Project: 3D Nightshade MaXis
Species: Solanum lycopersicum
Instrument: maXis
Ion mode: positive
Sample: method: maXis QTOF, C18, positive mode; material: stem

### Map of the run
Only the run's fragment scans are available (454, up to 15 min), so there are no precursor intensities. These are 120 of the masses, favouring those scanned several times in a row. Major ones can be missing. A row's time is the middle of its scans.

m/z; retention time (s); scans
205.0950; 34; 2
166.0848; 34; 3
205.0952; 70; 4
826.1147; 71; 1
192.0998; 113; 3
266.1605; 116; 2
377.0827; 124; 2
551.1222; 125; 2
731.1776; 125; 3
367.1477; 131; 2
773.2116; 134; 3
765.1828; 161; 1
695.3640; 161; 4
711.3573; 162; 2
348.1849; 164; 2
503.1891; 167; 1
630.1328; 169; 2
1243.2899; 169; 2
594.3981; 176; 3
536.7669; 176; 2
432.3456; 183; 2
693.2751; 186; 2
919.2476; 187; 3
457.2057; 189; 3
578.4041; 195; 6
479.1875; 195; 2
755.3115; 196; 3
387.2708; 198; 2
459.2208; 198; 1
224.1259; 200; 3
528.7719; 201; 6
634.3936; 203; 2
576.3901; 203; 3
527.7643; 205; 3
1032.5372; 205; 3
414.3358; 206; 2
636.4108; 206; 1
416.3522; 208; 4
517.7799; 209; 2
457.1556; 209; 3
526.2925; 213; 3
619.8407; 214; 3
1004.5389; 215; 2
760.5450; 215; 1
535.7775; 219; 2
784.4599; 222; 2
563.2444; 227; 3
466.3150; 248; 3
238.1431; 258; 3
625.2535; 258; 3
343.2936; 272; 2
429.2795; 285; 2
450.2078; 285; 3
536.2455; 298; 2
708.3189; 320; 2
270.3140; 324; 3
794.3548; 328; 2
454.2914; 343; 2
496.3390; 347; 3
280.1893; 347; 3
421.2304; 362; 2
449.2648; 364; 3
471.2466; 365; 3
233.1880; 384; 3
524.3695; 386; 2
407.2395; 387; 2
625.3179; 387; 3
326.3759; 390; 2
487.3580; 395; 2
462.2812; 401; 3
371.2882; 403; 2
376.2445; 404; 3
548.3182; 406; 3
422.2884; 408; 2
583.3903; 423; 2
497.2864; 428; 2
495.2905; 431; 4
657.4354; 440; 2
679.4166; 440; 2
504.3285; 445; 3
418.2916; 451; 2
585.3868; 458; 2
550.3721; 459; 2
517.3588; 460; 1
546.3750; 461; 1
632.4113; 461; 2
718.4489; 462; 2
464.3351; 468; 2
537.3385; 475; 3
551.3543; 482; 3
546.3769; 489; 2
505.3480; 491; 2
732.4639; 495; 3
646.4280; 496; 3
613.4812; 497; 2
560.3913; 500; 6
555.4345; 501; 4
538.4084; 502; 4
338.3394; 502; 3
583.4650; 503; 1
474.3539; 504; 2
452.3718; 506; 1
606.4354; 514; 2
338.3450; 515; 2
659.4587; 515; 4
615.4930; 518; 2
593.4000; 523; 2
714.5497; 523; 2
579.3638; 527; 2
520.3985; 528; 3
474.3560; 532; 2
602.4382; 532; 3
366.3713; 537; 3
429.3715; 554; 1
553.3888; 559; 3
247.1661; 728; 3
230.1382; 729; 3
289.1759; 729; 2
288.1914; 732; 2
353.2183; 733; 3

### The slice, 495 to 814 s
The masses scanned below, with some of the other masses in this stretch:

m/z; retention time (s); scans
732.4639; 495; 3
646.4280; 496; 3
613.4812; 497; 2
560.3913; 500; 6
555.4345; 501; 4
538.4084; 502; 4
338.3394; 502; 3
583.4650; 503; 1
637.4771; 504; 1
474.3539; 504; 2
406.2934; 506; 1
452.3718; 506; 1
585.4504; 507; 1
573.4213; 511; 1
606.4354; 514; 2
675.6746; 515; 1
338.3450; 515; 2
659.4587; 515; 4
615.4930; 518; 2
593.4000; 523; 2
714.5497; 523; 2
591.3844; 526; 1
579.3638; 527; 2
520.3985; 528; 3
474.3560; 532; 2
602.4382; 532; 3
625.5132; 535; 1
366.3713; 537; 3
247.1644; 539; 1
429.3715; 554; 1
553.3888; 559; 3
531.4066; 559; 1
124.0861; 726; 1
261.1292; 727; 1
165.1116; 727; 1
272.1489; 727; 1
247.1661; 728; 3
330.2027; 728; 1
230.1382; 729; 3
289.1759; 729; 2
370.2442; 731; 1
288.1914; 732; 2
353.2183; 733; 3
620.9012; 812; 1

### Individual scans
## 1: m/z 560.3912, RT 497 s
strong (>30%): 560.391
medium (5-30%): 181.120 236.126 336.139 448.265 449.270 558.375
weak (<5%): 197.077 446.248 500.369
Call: Ion C31H55NNaO6+, likely [M+Na]+ of C31H55NO6; structure open. A better scan would help confirm this. (p = 0.77).
Peak assignments: 560.391: precursor; 448.265: C23H39NNaO6+; 446.248: C23H37NNaO6+; 336.139: C15H23NNaO6+; 236.126: C13H18NO3+; 181.120: C11H17O2+

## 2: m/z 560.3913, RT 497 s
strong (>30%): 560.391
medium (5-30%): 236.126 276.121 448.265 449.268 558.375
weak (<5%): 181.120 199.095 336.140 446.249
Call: Ion C31H55NNaO6+, likely [M+Na]+ of C31H55NO6; structure open. A better scan would help confirm this. (p = 0.77).
Peak assignments: 560.391: precursor; 448.265: C23H39NNaO6+; 446.249: C23H37NNaO6+; 336.140: C15H23NNaO6+; 276.121: C15H18NO4+; 236.126: C13H18NO3+; 199.095: C10H15O4+; 181.120: C11H17O2+

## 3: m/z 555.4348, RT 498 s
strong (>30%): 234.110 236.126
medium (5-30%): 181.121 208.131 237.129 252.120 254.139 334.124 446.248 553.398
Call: Comes out with scan 1, and the two masses fit one molecule, C31H55NO6, as [M+Na]+ there and [M+NH4]+ here. The ion is then C31H59N2O6+.
Peak assignments: 254.139: C16H18N2O+•; 252.120: C13H18NO4+; 236.126: C13H18NO3+; 234.110: C13H16NO3+; 208.131: C12H18NO2+; 181.121: C11H17O2+

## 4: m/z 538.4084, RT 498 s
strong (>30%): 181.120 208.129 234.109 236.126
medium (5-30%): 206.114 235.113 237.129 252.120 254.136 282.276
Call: Comes out with scan 1, and the two masses fit one molecule, C31H55NO6, as [M+Na]+ there and [M+H]+ here. That would make the ion C31H56NO6+.
Peak assignments: 282.276: C18H36NO+; 254.136: C13H20NO4+; 252.120: C13H18NO4+; 236.126: C13H18NO3+; 234.109: C13H16NO3+; 206.114: C12H16NO2+; 181.120: C11H17O2+

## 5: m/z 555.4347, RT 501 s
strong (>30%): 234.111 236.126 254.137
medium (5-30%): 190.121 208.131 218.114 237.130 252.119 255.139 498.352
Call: Elutes with scan 1, and the two masses fit one molecule, C31H55NO6, as [M+Na]+ there and [M+NH4]+ here. That would make the ion C31H59N2O6+.
Peak assignments: 254.137: C13H20NO4+; 252.119: C13H18NO4+; 236.126: C13H18NO3+; 234.111: C13H16NO3+; 218.114: C13H16NO2+; 208.131: C12H18NO2+; 190.121: C12H16NO+

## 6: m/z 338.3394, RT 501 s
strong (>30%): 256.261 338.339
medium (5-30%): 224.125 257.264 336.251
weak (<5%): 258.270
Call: Composition C22H44NO+; not identified further. A better scan would help confirm this. (p = 0.95).
Peak assignments: 338.339: precursor; 256.261: C16H34NO+ (C6H10 lost)
Chance of each structure for C22H43NO [M+H]+: 0.30 N-cyclohexylhexadecanamide, CCCCCCCCCCCCCCCC(=O)NC1CCCCC1; 0.70 none of these

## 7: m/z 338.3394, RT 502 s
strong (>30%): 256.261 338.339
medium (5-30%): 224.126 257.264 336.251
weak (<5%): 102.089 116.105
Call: Likely N-cyclohexylhexadecanamide, CCCCCCCCCCCCCCCC(=O)NC1CCCCC1 or a close isomer (C22H43NO, [M+H]+). (p = 0.74).
Peak assignments: 338.339: precursor; 256.261: C16H34NO+ (C6H10 lost)

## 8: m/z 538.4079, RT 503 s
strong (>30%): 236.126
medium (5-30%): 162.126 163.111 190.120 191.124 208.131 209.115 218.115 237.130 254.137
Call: Comes out with scan 1, and the two masses fit one molecule, C31H55NO6, as [M+Na]+ there and [M+H]+ here. So this ion is probably C31H56NO6+.
Peak assignments: 254.137: C13H20NO4+; 236.126: C13H18NO3+; 218.115: C13H16NO2+; 209.115: C12H17O3+; 208.131: C12H18NO2+; 190.120: C12H16NO+; 163.111: C11H15O+; 162.126: C11H16N+

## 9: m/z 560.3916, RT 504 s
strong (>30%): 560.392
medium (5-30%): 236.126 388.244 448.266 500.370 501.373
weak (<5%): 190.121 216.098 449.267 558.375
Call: Neutral losses: C2H4O2 to 500.370. Ranked ion formulas (unconfirmed): C33H54NO6+, score 0.55. Under C33H54NO6+: fragment formulas: 500.370 C31H50NO4+, 448.266 C25H38NO6+, 388.244 C23H34NO4+, 236.126 C13H18NO3+, 190.121 C12H16NO+. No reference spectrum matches.

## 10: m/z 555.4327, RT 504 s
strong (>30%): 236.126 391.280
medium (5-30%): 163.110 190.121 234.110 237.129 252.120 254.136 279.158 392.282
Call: Elutes with scan 1, and together they fit one molecule, C31H55NO6, as [M+Na]+ there and [M+NH4]+ here. The ion is then C31H59N2O6+.
Peak assignments: 279.158: C16H23O4+; 254.136: C13H20NO4+; 252.120: C13H18NO4+; 236.126: C13H18NO3+; 234.110: C13H16NO3+; 190.121: C12H16NO+; 163.110: C11H15O+

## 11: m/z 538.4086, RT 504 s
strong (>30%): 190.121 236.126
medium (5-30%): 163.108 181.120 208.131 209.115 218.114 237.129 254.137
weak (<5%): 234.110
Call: Elutes with scan 1, and together they fit one molecule, C31H55NO6, as [M+Na]+ there and [M+H]+ here. So this ion is probably C31H56NO6+.
Peak assignments: 254.137: C13H20NO4+; 236.126: C13H18NO3+; 234.110: C13H16NO3+; 218.114: C13H16NO2+; 209.115: C12H17O3+; 208.131: C12H18NO2+; 190.121: C12H16NO+; 181.120: C11H17O2+

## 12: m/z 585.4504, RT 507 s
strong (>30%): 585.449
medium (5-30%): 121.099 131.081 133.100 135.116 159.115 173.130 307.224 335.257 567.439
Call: Tentative composition C37H61O5+.
Peak assignments: 585.449: precursor; 567.439: C37H59O4+ (H2O lost); 335.257: C21H35O3+; 307.224: C19H31O3+; 173.130: C13H17+; 159.115: C12H15+; 135.116: C10H15+; 133.100: C10H13+; 121.099: C9H13+

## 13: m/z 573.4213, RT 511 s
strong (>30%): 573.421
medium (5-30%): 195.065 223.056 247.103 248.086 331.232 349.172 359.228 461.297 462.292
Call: Tentative composition C32H58N2NaO5+. (p = 0.69).
Peak assignments: 359.228: C19H32N2NaO3+; 349.172: C16H26N2NaO5+; 331.232: C18H32N2NaO2+; 248.086: C11H15NNaO4+; 247.103: C11H16N2NaO3+; 223.056: C9H12NaO5+

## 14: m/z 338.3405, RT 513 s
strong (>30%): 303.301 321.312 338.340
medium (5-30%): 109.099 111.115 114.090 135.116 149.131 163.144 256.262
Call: Composition C22H44NO+; not identified further. (p = 1.00). Likely class: Fatty Acyls.
Peak assignments: 338.340: precursor; 321.312: C22H41O+ (NH3 lost); 303.301: C22H39+ (H2O + NH3 lost); 256.262: C16H34NO+ (C6H10 lost); 149.131: C11H17+; 135.116: C10H15+; 114.090: C6H12NO+; 111.115: C8H15+; 109.099: C8H13+

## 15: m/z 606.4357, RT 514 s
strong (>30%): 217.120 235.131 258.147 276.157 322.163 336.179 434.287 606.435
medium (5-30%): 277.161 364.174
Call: Ranked ion formulas (unconfirmed): C35H60NO7+, score 0.53. Under C35H60NO7+: assigned product ions: 434.287 C25H40NO5+, 364.174 C19H26NO6+, 336.179 C18H26NO5+, 322.163 C17H24NO5+, 276.157 C16H22NO3+, 258.147 C16H20NO2+, 235.131 C14H19O3+, 217.120 C14H17O2+. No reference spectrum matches.

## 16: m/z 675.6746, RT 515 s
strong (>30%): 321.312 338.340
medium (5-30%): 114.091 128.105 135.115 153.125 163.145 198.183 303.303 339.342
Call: Composition C44H87N2O2+; not identified further. (p = 0.99). Likely class: Fatty Acyls.
Peak assignments: 338.340: C22H44NO+; 321.312: C22H41O+; 303.303: C22H39+; 198.183: C12H24NO+; 153.125: C10H17O+; 135.115: C10H15+; 128.105: C7H14NO+; 114.091: C6H12NO+

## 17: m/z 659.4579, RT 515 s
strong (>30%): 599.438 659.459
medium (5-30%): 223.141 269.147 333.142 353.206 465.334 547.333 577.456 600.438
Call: Ion C36H64N2NaO7+, likely [M+Na]+ of C36H64N2O7; structure open. (p = 0.88). Likely class: Carboxylic acids and derivatives.
Peak assignments: 659.459: precursor; 600.438: C34H61N2NaO5+•; 599.438: C36H59N2O5+; 577.456: C34H61N2O5+ (C2H3NaO2 lost); 547.333: C28H48N2NaO7+; 223.141: C12H19N2O2+

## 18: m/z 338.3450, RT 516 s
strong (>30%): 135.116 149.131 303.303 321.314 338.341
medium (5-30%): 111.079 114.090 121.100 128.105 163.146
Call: By mass alone: 135.116 C10H15+, 121.100 C9H13+. No formula scored well. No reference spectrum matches.

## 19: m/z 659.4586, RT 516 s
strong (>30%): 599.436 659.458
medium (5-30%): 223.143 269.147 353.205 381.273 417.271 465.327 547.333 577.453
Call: Ion C36H64N2NaO7+, likely [M+Na]+ of C36H64N2O7; structure open. (p = 0.89). Likely class: Carboxylic acids and derivatives.
Peak assignments: 659.458: precursor; 547.333: C28H48N2NaO7+; 417.271: C24H37N2O4+; 269.147: C13H21N2O4+

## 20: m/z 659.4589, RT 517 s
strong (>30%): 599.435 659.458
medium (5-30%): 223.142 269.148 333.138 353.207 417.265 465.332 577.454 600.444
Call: Ion C36H64N2NaO7+, likely [M+Na]+ of C36H64N2O7; structure open. (p = 0.84). Likely class: Carboxylic acids and derivatives. A better scan would help confirm this.
Peak assignments: 659.458: precursor; 577.454: C34H61N2O5+ (C2H3NaO2 lost); 465.332: C29H46NaO3+; 333.138: C15H22N2NaO5+; 223.142: C12H19N2O2+

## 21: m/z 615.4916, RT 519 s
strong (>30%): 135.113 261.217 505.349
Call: Tentative composition C39H67O5+. A better scan would help confirm this.

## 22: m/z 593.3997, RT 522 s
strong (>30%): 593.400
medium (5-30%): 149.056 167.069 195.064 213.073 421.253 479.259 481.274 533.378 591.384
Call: [M+Na]+ of C32H58O8; best candidate, uncertain: tris(2-ethylhexyl) 2-acetyloxypropane-1,2,3-tricarboxylate, CCCCC(CC)COC(=O)CC(CC(=O)OCC(CC)CCCC)(OC(C)=O)C(=O)OCC(CC)CCCC. (p = 0.57). Likely class: Carboxylic acids and derivatives.
Peak assignments: 593.400: precursor; 481.274: C24H42NaO8+; 479.259: C24H40NaO8+; 421.253: C22H38NaO6+; 213.073: C10H13O5+; 195.064: C10H11O4+; 167.069: C9H11O3+; 149.056: C7H10NaO2+
Chance of each structure for C32H58O8 [M+Na]+: 0.57 tris(2-ethylhexyl) 2-acetyloxypropane-1,2,3-tricarboxylate, CCCCC(CC)COC(=O)CC(CC(=O)OCC(CC)CCCC)(OC(C)=O)C(=O)OCC(CC)CCCC; 0.06 CC(=O)OC(CC(=O)OCCCCCC(C)C)(CC(=O)OCCCCCC(C)C)C(=O)OCCCCCC(C)C; 0.37 none of these

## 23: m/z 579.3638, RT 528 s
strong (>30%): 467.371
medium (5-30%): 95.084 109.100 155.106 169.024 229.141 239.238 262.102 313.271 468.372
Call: By mass alone: 155.106 C9H15O2+, 109.100 C8H13+, 95.084 C7H11+. No formula scored well. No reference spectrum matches.

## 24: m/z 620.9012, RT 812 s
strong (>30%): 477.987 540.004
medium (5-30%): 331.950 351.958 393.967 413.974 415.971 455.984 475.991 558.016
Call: Likely inorganic or metal-containing ion. (p = 0.80)

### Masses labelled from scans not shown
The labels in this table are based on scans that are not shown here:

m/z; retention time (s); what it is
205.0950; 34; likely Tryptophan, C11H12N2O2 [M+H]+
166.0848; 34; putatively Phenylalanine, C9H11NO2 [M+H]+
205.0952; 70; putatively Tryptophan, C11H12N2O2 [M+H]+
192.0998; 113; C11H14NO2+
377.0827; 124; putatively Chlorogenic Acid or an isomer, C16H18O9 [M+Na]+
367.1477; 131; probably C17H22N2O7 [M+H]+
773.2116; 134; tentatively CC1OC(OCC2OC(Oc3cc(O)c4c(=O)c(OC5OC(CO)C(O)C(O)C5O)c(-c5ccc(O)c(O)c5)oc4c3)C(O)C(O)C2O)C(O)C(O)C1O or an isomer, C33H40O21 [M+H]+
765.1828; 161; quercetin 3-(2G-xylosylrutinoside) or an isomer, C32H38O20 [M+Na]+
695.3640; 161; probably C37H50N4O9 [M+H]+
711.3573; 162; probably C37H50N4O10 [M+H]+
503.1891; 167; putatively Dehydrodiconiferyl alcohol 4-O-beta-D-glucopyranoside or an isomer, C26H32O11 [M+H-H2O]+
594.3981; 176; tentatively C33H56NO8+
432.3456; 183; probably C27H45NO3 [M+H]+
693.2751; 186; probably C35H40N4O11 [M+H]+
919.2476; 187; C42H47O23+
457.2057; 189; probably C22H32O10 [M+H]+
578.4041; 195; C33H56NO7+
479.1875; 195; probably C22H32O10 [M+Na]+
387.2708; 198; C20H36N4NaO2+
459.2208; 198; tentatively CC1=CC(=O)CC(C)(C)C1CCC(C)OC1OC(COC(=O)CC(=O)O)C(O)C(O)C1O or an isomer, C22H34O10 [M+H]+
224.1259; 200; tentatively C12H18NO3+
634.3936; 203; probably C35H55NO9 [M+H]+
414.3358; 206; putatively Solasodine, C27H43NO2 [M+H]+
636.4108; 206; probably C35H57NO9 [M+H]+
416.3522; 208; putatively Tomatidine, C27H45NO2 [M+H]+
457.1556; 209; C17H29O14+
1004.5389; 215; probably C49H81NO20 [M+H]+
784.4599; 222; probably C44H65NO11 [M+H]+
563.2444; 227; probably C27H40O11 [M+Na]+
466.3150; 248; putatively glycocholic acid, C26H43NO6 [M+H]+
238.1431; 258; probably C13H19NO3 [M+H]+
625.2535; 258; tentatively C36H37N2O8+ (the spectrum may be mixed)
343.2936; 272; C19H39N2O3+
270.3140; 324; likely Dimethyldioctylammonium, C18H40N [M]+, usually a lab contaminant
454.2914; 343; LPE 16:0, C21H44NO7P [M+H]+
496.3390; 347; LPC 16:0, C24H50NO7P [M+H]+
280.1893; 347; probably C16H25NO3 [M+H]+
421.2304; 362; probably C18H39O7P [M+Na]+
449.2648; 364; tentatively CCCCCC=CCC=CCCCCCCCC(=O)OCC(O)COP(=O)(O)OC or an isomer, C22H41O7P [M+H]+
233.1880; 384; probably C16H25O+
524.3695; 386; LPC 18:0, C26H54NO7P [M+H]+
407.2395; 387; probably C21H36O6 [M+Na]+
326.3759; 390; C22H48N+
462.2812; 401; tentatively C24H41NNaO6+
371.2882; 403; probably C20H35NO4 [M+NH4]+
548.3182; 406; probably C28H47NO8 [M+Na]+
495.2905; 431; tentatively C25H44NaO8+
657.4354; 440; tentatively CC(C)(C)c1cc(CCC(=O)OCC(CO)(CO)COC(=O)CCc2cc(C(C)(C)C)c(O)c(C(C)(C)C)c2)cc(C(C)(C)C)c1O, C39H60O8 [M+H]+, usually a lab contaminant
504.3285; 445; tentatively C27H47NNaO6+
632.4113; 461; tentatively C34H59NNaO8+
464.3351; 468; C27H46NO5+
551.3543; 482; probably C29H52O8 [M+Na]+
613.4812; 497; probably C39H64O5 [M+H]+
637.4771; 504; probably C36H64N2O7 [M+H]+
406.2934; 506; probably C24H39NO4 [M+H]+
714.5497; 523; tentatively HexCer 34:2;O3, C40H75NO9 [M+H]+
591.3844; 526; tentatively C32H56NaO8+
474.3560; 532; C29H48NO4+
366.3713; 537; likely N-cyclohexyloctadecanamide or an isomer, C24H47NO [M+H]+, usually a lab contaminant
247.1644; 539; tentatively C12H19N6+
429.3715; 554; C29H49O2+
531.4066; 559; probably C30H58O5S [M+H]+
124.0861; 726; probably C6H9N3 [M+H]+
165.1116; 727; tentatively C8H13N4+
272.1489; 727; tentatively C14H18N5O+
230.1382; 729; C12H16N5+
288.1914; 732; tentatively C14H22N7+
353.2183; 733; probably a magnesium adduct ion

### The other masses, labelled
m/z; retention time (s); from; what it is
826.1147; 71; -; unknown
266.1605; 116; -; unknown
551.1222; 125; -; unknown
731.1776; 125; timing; probably [2M+Na]+ of the molecule that gives 377.0827 (putatively Chlorogenic Acid or an isomer)
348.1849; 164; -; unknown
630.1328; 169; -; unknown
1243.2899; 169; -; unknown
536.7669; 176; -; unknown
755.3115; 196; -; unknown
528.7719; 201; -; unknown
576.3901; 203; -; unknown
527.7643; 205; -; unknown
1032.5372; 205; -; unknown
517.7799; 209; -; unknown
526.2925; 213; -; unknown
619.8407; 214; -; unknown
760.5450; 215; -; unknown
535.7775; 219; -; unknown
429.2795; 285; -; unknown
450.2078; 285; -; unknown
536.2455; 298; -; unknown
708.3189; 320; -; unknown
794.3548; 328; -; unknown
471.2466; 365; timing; probably [M+Na]+ of the molecule that gives 449.2648 (tentatively CCCCCC=CCC=CCCCCCCCC(=O)OCC(O)COP(=O)(O)OC or an isomer)
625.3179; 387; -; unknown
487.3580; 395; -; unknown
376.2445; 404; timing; probably [M+Na]+ of the molecule that gives 371.2882 (C20H35NO4)
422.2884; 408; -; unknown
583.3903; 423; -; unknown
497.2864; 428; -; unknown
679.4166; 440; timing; probably [M+Na]+ of the molecule that gives 657.4354 (C39H60O8), usually a lab contaminant
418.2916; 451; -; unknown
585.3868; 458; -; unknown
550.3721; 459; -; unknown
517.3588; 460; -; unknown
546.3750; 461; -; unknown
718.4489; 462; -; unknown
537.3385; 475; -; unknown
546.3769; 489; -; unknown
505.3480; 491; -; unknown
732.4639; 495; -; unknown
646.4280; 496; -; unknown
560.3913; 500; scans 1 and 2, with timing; probably [M+Na]+ of the molecule that gives 555.4345 (C31H55NO6)
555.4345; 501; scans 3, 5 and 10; probably C31H55NO6 [M+NH4]+
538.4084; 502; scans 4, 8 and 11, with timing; probably [M+H]+ of the molecule that gives 555.4345 (C31H55NO6)
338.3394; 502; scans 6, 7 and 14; likely N-cyclohexylhexadecanamide or an isomer, C22H43NO [M+H]+, usually a lab contaminant
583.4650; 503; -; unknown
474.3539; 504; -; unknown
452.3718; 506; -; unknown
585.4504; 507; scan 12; tentatively C37H61O5+
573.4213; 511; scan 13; tentatively C32H58N2NaO5+
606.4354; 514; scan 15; unknown
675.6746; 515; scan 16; C44H87N2O2+
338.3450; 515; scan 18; unknown
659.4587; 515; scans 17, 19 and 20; probably C36H64N2O7 [M+Na]+
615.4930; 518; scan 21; tentatively C39H67O5+
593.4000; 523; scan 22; tentatively tris(2-ethylhexyl) 2-acetyloxypropane-1,2,3-tricarboxylate, C32H58O8 [M+Na]+, usually a lab contaminant
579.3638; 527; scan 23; unknown
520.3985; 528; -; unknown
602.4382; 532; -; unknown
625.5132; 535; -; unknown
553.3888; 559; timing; probably [M+Na]+ of the molecule that gives 531.4066 (C30H58O5S)
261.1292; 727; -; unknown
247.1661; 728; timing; probably [2M+H]+ of the molecule that gives 124.0861 (C6H9N3)
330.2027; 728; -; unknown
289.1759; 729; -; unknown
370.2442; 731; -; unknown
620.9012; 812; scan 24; probably an inorganic or metal-containing ion

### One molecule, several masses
- At 124 s, 2 masses probably come from one molecule, putatively Chlorogenic Acid or an isomer (C16H18O9): 377.0827 [M+Na]+ and 731.1776 [2M+Na]+.
- At 364 s, 2 masses probably come from one molecule, tentatively CCCCCC=CCC=CCCCCCCCC(=O)OCC(O)COP(=O)(O)OC or an isomer (C22H41O7P): 449.2648 [M+H]+ and 471.2466 [M+Na]+.
- At 403 s, 2 masses probably come from one molecule, C20H35NO4: 371.2882 [M+NH4]+ and 376.2445 [M+Na]+.
- At 440 s, 2 masses probably come from one molecule, tentatively CC(C)(C)c1cc(CCC(=O)OCC(CO)(CO)COC(=O)CCc2cc(C(C)(C)C)c(O)c(C(C)(C)C)c2)cc(C(C)(C)C)c1O (C39H60O8), usually a lab contaminant: 657.4354 [M+H]+ and 679.4166 [M+Na]+.
- At 501 s, 3 masses probably come from one molecule, C31H55NO6: 555.4345 [M+NH4]+, 538.4084 [M+H]+ and 560.3913 [M+Na]+.
- At 559 s, 2 masses probably come from one molecule, C30H58O5S: 531.4066 [M+H]+ and 553.3888 [M+Na]+.
- At 726 s, 2 masses probably come from one molecule, C6H9N3: 124.0861 [M+H]+ and 247.1661 [2M+H]+.